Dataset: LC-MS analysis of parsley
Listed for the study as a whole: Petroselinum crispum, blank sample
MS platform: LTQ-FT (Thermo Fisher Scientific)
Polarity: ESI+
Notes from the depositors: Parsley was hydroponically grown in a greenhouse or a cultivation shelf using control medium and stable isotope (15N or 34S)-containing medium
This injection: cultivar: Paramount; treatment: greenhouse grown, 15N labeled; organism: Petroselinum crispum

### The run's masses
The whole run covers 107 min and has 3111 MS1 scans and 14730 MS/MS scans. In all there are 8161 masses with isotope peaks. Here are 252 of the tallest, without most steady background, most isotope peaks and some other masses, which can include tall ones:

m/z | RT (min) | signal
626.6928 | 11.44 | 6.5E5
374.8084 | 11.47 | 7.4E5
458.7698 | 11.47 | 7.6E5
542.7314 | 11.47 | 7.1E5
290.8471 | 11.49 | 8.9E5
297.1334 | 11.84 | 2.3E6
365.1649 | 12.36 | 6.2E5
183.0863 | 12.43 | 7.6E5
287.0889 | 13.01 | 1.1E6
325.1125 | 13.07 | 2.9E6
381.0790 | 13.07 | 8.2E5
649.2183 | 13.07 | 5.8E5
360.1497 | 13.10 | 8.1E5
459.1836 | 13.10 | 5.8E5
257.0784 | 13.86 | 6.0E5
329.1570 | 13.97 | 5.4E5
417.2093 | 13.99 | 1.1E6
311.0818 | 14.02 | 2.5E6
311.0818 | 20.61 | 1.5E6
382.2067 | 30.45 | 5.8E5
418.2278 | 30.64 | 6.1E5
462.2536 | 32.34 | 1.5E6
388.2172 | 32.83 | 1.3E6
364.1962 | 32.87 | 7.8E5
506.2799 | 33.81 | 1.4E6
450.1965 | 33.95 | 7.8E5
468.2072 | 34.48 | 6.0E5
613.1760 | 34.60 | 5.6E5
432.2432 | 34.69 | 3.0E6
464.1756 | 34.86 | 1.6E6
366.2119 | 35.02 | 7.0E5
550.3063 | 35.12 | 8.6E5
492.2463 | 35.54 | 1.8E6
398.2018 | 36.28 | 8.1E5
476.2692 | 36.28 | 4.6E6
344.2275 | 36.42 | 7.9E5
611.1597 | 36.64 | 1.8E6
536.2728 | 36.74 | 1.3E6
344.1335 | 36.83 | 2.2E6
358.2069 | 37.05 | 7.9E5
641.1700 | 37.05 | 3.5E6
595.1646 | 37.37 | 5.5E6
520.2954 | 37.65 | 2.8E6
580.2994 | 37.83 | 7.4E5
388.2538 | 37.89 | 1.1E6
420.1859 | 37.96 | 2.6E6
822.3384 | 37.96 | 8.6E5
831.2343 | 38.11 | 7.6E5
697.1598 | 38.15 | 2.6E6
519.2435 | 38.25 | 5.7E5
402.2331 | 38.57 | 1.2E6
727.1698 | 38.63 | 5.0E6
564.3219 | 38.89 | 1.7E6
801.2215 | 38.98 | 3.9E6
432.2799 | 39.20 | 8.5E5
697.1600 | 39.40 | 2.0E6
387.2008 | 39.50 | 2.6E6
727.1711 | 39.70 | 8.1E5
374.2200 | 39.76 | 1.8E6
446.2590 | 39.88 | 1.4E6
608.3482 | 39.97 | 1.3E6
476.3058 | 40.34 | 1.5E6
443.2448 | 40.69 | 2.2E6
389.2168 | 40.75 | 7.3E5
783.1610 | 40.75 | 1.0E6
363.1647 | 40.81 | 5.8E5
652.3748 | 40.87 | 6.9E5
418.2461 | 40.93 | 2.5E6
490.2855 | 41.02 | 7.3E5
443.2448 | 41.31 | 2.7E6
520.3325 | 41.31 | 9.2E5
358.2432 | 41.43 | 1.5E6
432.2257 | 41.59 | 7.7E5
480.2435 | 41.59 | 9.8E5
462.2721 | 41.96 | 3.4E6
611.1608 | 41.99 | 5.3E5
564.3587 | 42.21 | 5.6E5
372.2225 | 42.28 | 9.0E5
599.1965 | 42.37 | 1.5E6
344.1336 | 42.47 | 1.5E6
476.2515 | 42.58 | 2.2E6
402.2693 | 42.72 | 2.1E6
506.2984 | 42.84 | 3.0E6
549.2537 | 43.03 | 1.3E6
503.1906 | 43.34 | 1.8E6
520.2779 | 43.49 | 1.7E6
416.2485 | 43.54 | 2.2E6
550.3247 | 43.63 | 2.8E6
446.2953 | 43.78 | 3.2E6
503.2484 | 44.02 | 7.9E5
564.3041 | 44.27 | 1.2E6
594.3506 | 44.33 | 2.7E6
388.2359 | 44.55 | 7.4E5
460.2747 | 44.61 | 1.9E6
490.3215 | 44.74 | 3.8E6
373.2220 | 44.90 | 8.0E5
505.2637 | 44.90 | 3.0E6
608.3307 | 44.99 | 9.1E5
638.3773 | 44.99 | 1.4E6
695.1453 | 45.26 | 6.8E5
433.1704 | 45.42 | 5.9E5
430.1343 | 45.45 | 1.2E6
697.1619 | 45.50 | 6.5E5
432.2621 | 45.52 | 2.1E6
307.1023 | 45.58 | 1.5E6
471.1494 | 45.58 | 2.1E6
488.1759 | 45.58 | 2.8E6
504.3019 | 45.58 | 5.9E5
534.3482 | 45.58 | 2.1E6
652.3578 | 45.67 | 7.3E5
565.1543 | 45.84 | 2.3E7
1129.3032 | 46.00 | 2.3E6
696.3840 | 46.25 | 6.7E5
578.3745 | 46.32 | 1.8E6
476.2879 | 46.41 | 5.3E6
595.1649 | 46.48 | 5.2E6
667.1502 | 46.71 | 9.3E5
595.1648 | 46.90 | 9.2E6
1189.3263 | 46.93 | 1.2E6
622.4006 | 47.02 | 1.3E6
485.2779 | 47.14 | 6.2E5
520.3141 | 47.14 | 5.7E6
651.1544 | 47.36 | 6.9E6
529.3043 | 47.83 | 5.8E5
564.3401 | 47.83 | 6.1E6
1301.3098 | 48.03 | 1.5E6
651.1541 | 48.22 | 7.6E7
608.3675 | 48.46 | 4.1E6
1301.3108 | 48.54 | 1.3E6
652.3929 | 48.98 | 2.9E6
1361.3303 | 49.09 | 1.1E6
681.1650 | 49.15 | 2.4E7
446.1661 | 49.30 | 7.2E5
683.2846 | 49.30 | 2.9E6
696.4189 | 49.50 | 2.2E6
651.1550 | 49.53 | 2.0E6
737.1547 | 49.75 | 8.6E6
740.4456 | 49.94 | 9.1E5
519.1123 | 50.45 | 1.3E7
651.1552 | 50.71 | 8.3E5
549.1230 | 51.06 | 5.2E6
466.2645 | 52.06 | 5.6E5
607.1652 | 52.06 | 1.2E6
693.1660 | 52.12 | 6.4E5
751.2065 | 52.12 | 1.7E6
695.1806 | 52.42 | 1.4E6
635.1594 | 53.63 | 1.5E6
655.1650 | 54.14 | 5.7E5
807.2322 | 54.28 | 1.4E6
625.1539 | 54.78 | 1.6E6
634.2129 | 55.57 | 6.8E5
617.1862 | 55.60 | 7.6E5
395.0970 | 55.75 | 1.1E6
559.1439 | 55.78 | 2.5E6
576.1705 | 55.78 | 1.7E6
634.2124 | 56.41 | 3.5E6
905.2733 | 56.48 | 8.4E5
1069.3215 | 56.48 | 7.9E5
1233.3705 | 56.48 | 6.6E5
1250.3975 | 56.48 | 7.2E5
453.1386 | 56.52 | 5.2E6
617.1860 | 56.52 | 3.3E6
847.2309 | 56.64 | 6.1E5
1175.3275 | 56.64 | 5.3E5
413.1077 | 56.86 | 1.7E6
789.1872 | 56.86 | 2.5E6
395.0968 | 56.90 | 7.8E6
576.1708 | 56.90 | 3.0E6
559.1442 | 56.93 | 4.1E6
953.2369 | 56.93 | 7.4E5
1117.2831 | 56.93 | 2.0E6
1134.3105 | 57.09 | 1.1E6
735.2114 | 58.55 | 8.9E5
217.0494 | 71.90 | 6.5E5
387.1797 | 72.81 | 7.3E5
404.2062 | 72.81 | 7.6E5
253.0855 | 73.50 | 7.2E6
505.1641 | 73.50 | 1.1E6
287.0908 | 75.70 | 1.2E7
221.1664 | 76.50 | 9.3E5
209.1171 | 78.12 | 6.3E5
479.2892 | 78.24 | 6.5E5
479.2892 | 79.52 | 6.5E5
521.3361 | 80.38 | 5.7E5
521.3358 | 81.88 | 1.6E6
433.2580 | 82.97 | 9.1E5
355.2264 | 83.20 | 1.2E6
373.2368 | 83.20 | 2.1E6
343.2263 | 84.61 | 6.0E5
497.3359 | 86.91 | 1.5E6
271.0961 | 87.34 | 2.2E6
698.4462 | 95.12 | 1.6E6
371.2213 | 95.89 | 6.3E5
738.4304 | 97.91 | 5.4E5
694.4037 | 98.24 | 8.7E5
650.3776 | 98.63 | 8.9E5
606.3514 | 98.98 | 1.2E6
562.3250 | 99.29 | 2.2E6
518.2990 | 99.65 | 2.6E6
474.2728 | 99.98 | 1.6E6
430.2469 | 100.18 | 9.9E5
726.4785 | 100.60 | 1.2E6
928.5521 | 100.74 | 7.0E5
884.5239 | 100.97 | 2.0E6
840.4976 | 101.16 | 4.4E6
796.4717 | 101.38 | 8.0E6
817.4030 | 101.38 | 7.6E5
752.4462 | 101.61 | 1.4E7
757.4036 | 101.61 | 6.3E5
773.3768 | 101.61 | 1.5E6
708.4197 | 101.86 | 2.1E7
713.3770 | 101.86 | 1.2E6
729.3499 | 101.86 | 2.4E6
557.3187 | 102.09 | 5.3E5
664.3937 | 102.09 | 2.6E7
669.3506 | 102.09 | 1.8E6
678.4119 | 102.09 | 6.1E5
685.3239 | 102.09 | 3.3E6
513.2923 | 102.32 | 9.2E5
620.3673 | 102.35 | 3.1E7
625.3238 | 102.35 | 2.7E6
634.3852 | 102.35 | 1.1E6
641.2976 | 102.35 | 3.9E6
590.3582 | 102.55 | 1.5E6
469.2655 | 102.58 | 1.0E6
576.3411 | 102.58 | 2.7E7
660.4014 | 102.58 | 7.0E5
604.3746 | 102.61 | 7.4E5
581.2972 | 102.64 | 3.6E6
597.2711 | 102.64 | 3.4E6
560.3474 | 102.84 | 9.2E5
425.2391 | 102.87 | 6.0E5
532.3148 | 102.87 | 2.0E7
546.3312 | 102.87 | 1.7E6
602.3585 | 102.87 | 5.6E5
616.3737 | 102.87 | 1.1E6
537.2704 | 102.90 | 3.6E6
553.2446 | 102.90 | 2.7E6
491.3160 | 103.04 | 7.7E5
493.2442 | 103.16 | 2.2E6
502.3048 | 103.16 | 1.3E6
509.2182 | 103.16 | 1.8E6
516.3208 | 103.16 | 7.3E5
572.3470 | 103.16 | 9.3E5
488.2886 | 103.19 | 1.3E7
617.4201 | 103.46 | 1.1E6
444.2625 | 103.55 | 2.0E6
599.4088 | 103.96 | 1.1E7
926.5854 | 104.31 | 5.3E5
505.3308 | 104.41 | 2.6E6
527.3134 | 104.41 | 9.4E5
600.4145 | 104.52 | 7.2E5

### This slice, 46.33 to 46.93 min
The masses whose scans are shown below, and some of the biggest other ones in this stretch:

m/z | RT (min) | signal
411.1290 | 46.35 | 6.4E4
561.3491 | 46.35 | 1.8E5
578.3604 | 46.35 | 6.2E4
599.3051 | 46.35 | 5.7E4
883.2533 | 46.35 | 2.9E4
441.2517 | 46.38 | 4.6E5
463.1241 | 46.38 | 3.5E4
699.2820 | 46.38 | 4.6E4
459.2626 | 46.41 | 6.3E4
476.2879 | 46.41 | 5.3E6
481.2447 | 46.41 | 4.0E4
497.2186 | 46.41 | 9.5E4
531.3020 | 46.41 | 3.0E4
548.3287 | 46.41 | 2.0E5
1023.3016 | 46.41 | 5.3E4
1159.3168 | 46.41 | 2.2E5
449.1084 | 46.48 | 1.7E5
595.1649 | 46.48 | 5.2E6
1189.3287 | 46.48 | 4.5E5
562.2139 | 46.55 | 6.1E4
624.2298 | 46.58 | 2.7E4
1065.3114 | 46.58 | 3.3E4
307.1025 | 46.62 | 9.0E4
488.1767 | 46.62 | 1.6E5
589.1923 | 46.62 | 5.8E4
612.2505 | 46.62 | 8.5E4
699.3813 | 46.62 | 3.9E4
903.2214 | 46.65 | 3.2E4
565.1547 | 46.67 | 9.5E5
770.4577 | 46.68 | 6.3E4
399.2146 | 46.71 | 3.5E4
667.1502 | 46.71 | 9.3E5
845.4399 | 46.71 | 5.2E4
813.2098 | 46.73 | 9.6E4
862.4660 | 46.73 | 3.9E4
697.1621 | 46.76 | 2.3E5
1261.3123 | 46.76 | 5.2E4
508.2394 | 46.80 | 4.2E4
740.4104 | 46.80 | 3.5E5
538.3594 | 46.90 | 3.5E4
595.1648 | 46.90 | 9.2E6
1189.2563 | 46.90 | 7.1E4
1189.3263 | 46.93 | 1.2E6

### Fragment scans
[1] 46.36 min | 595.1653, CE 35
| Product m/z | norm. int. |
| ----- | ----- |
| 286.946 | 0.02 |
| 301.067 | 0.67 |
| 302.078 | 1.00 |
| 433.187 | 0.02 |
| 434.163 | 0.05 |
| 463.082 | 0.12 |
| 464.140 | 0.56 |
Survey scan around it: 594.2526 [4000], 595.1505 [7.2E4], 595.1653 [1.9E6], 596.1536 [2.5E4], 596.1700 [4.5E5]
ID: The ion is C27H31O15+. A better scan would help confirm this.

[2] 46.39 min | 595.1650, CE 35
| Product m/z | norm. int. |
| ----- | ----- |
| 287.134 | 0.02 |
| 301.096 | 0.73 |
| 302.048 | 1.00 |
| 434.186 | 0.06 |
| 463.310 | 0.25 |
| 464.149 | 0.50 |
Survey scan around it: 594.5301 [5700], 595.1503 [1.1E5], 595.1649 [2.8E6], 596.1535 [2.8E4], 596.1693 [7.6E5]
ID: Ion formula probably C27H31O15+.
Fragment ions:
- 464.149 = C26H24O8+•

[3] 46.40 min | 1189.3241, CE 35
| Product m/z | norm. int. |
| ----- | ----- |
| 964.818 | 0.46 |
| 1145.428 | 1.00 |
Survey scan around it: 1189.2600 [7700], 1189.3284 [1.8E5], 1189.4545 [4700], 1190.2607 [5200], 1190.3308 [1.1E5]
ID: Ion formula probably C54H61O30+. A better scan would help confirm this. Some main peaks are unassigned, so the spectrum may be mixed.

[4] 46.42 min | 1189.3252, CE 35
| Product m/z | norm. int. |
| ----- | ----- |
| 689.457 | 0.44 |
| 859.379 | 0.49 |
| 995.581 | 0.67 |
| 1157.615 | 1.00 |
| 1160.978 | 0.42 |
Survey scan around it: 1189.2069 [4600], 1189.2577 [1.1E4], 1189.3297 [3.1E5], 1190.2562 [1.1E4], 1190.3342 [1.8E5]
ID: Ion formula probably C54H61O30+. A better scan would help confirm this. Some main peaks are unassigned, so the spectrum may be mixed.

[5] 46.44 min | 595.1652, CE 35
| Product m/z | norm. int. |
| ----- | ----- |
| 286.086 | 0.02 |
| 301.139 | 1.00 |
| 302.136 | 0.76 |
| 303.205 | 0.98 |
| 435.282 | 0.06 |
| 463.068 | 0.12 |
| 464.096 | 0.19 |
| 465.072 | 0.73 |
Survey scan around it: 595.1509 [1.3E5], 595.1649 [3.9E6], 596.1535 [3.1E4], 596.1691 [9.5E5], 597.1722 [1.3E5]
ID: Ion formula probably C27H31O15+. A better scan would help confirm this. Some main peaks are unassigned, so the spectrum may be mixed.

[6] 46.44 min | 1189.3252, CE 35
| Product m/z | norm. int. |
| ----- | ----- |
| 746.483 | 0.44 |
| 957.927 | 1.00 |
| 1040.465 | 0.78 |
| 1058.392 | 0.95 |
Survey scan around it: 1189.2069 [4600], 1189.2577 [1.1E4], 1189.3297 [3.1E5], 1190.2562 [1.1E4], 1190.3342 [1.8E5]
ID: Ion formula probably C54H61O30+. A better scan would help confirm this. Some main peaks are unassigned, so the spectrum may be mixed.

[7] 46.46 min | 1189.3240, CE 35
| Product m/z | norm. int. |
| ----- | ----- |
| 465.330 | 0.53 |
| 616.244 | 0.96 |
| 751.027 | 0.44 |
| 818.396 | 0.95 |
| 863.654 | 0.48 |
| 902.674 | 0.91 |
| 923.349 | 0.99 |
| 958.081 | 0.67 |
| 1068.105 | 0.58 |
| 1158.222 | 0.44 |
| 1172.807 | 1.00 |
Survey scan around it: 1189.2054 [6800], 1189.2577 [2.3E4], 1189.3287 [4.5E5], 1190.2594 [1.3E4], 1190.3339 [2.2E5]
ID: Ion formula probably C54H61O30+. A better scan would help confirm this. Some main peaks are unassigned, so the spectrum may be mixed.

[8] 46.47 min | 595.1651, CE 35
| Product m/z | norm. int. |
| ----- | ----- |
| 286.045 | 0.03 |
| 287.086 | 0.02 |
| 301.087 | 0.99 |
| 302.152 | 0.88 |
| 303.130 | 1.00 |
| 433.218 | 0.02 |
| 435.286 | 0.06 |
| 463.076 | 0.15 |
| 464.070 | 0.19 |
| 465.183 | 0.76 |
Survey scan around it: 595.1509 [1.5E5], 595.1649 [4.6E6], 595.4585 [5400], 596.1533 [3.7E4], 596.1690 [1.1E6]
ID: The ion is C27H31O15+. A better scan would help confirm this.

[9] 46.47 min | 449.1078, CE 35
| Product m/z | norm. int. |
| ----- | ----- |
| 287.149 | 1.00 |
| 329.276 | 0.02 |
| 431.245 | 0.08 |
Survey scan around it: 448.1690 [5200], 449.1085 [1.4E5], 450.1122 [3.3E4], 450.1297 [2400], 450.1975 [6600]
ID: The ion is C21H21O11+. A better scan would help confirm this. Some main peaks are unassigned, so the spectrum may be mixed.

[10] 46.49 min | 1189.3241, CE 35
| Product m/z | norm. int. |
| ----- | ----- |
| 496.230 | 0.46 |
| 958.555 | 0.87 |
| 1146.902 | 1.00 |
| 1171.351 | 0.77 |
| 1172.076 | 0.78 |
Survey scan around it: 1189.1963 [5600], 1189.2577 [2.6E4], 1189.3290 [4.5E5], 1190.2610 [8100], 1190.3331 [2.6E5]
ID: Ion formula probably C54H61O30+. A better scan would help confirm this. Some main peaks are unassigned, so the spectrum may be mixed.

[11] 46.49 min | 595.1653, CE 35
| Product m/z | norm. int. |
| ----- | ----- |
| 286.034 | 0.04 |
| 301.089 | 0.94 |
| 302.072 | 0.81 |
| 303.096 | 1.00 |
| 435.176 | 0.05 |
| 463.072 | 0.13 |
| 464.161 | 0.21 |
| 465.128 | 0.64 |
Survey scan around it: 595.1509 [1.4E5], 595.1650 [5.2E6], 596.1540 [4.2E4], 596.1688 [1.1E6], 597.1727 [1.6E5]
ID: The ion is C27H31O15+. A better scan would help confirm this.

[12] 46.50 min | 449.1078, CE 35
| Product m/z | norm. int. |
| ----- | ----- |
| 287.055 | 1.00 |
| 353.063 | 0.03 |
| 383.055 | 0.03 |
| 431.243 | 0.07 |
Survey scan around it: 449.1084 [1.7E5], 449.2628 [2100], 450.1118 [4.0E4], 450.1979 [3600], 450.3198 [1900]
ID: The ion is C21H21O11+. Class: Flavonoids.
Fragment ions:
- 287.055 = C15H11O6+

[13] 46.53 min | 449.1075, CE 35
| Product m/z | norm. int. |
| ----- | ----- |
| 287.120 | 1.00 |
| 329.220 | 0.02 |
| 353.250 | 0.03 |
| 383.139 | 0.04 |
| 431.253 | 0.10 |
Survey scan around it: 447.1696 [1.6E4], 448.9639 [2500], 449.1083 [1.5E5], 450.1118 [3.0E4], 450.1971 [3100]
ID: The ion is C21H21O11+. A better scan would help confirm this. Some main peaks are unassigned, so the spectrum may be mixed.

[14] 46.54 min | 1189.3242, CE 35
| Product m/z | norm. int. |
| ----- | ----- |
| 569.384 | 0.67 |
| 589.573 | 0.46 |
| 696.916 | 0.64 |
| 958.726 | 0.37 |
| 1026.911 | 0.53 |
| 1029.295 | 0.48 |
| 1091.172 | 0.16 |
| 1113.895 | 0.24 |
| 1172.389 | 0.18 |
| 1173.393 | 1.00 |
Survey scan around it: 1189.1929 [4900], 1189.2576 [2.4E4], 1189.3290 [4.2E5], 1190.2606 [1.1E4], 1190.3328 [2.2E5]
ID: Ion formula probably C54H61O30+. A better scan would help confirm this. Some main peaks are unassigned, so the spectrum may be mixed.

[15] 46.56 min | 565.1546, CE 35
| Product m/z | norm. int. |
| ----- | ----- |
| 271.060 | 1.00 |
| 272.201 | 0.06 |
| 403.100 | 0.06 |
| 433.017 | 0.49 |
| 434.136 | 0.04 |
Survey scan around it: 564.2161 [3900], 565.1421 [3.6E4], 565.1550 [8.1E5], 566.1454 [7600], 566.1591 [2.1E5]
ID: Ion formula probably C26H29O14+. A better scan would help confirm this.
Fragment ions:
- 271.060 = C15H11O5+

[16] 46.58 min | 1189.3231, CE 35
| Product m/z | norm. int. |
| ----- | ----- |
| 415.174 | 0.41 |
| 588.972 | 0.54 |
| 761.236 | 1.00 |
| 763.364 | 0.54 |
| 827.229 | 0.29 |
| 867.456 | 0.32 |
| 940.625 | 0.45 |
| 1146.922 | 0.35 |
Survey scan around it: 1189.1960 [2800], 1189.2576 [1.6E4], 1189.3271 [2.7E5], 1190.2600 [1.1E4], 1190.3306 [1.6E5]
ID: Ion formula probably C54H61O30+.
Fragment ions:
- 415.174 = C23H27O7+
- 761.236 = C29H45O23+
- 827.229 = C29H47O27+

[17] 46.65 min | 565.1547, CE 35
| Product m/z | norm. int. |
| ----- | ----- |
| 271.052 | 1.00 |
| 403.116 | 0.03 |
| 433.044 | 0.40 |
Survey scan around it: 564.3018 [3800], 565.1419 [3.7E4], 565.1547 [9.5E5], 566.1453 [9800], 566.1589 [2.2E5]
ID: Ion formula probably C26H29O14+. A better scan would help confirm this.

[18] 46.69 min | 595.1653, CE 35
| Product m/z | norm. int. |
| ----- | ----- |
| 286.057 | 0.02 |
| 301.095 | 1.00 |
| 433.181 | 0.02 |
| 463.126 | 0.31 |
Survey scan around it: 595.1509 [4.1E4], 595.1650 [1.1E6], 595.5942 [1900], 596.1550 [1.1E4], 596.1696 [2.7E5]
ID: The ion is C27H31O15+. A better scan would help confirm this. Some main peaks are unassigned, so the spectrum may be mixed.

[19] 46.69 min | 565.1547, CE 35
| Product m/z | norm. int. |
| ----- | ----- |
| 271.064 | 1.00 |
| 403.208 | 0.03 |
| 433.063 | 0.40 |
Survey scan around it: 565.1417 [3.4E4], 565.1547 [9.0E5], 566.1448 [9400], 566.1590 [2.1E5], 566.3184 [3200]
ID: Ion formula probably C26H29O14+. A better scan would help confirm this.

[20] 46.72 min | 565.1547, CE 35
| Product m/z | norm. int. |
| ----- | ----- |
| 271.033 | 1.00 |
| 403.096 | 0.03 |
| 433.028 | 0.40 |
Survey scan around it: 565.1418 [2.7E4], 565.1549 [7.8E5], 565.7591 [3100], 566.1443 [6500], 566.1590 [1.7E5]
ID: Ion formula probably C26H29O14+. A better scan would help confirm this. Some main peaks are unassigned, so the spectrum may be mixed.

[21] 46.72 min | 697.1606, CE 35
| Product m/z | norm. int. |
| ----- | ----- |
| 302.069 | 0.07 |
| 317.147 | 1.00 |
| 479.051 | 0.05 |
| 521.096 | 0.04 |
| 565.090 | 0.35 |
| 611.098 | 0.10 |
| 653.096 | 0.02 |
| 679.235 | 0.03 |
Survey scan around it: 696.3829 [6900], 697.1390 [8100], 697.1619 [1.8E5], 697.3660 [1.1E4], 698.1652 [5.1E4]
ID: Tentative formulas, best first: C24H34N4O18P+ 0.12.

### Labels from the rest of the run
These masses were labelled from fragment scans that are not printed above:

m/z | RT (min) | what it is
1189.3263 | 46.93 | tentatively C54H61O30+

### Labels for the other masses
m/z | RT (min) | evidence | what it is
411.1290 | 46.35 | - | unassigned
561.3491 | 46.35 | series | probably an ethoxylated polymer, one of a series 44.026 Da apart in neutral mass
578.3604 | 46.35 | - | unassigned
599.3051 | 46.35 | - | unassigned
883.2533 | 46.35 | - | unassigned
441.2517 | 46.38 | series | probably an ethoxylated polymer, one of a series 44.026 Da apart in neutral mass
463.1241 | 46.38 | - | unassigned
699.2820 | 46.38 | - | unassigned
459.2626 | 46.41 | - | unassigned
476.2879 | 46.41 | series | probably an ethoxylated polymer, one of a series 44.026 Da apart in neutral mass
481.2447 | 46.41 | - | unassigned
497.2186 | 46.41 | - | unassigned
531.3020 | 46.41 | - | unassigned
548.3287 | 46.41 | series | probably an ethoxylated polymer, one of a series 44.026 Da apart in neutral mass
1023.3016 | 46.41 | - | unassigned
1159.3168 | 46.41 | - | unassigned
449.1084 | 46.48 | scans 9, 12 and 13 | probably C21H21O11+ (the spectrum may be mixed)
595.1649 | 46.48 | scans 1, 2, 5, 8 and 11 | probably C27H31O15+
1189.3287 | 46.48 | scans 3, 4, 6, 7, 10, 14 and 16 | tentatively C54H61O30+ (the spectrum may be mixed)
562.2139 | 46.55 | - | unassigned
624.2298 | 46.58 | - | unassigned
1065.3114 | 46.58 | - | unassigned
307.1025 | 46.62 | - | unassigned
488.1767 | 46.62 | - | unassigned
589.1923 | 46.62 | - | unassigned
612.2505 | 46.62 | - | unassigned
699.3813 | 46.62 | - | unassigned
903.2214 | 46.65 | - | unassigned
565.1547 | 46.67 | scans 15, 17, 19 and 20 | tentatively C26H29O14+
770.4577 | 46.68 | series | probably an ethoxylated polymer, one of a series 44.026 Da apart in neutral mass
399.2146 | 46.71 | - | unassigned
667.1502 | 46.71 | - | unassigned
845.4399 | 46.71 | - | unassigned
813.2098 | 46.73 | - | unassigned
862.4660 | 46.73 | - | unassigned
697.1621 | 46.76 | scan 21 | unassigned
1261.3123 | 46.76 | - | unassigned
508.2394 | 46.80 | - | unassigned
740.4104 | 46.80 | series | probably an ethoxylated polymer, one of a series 44.026 Da apart in neutral mass
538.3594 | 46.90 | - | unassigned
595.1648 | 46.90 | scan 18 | probably C27H31O15+ (the spectrum may be mixed)
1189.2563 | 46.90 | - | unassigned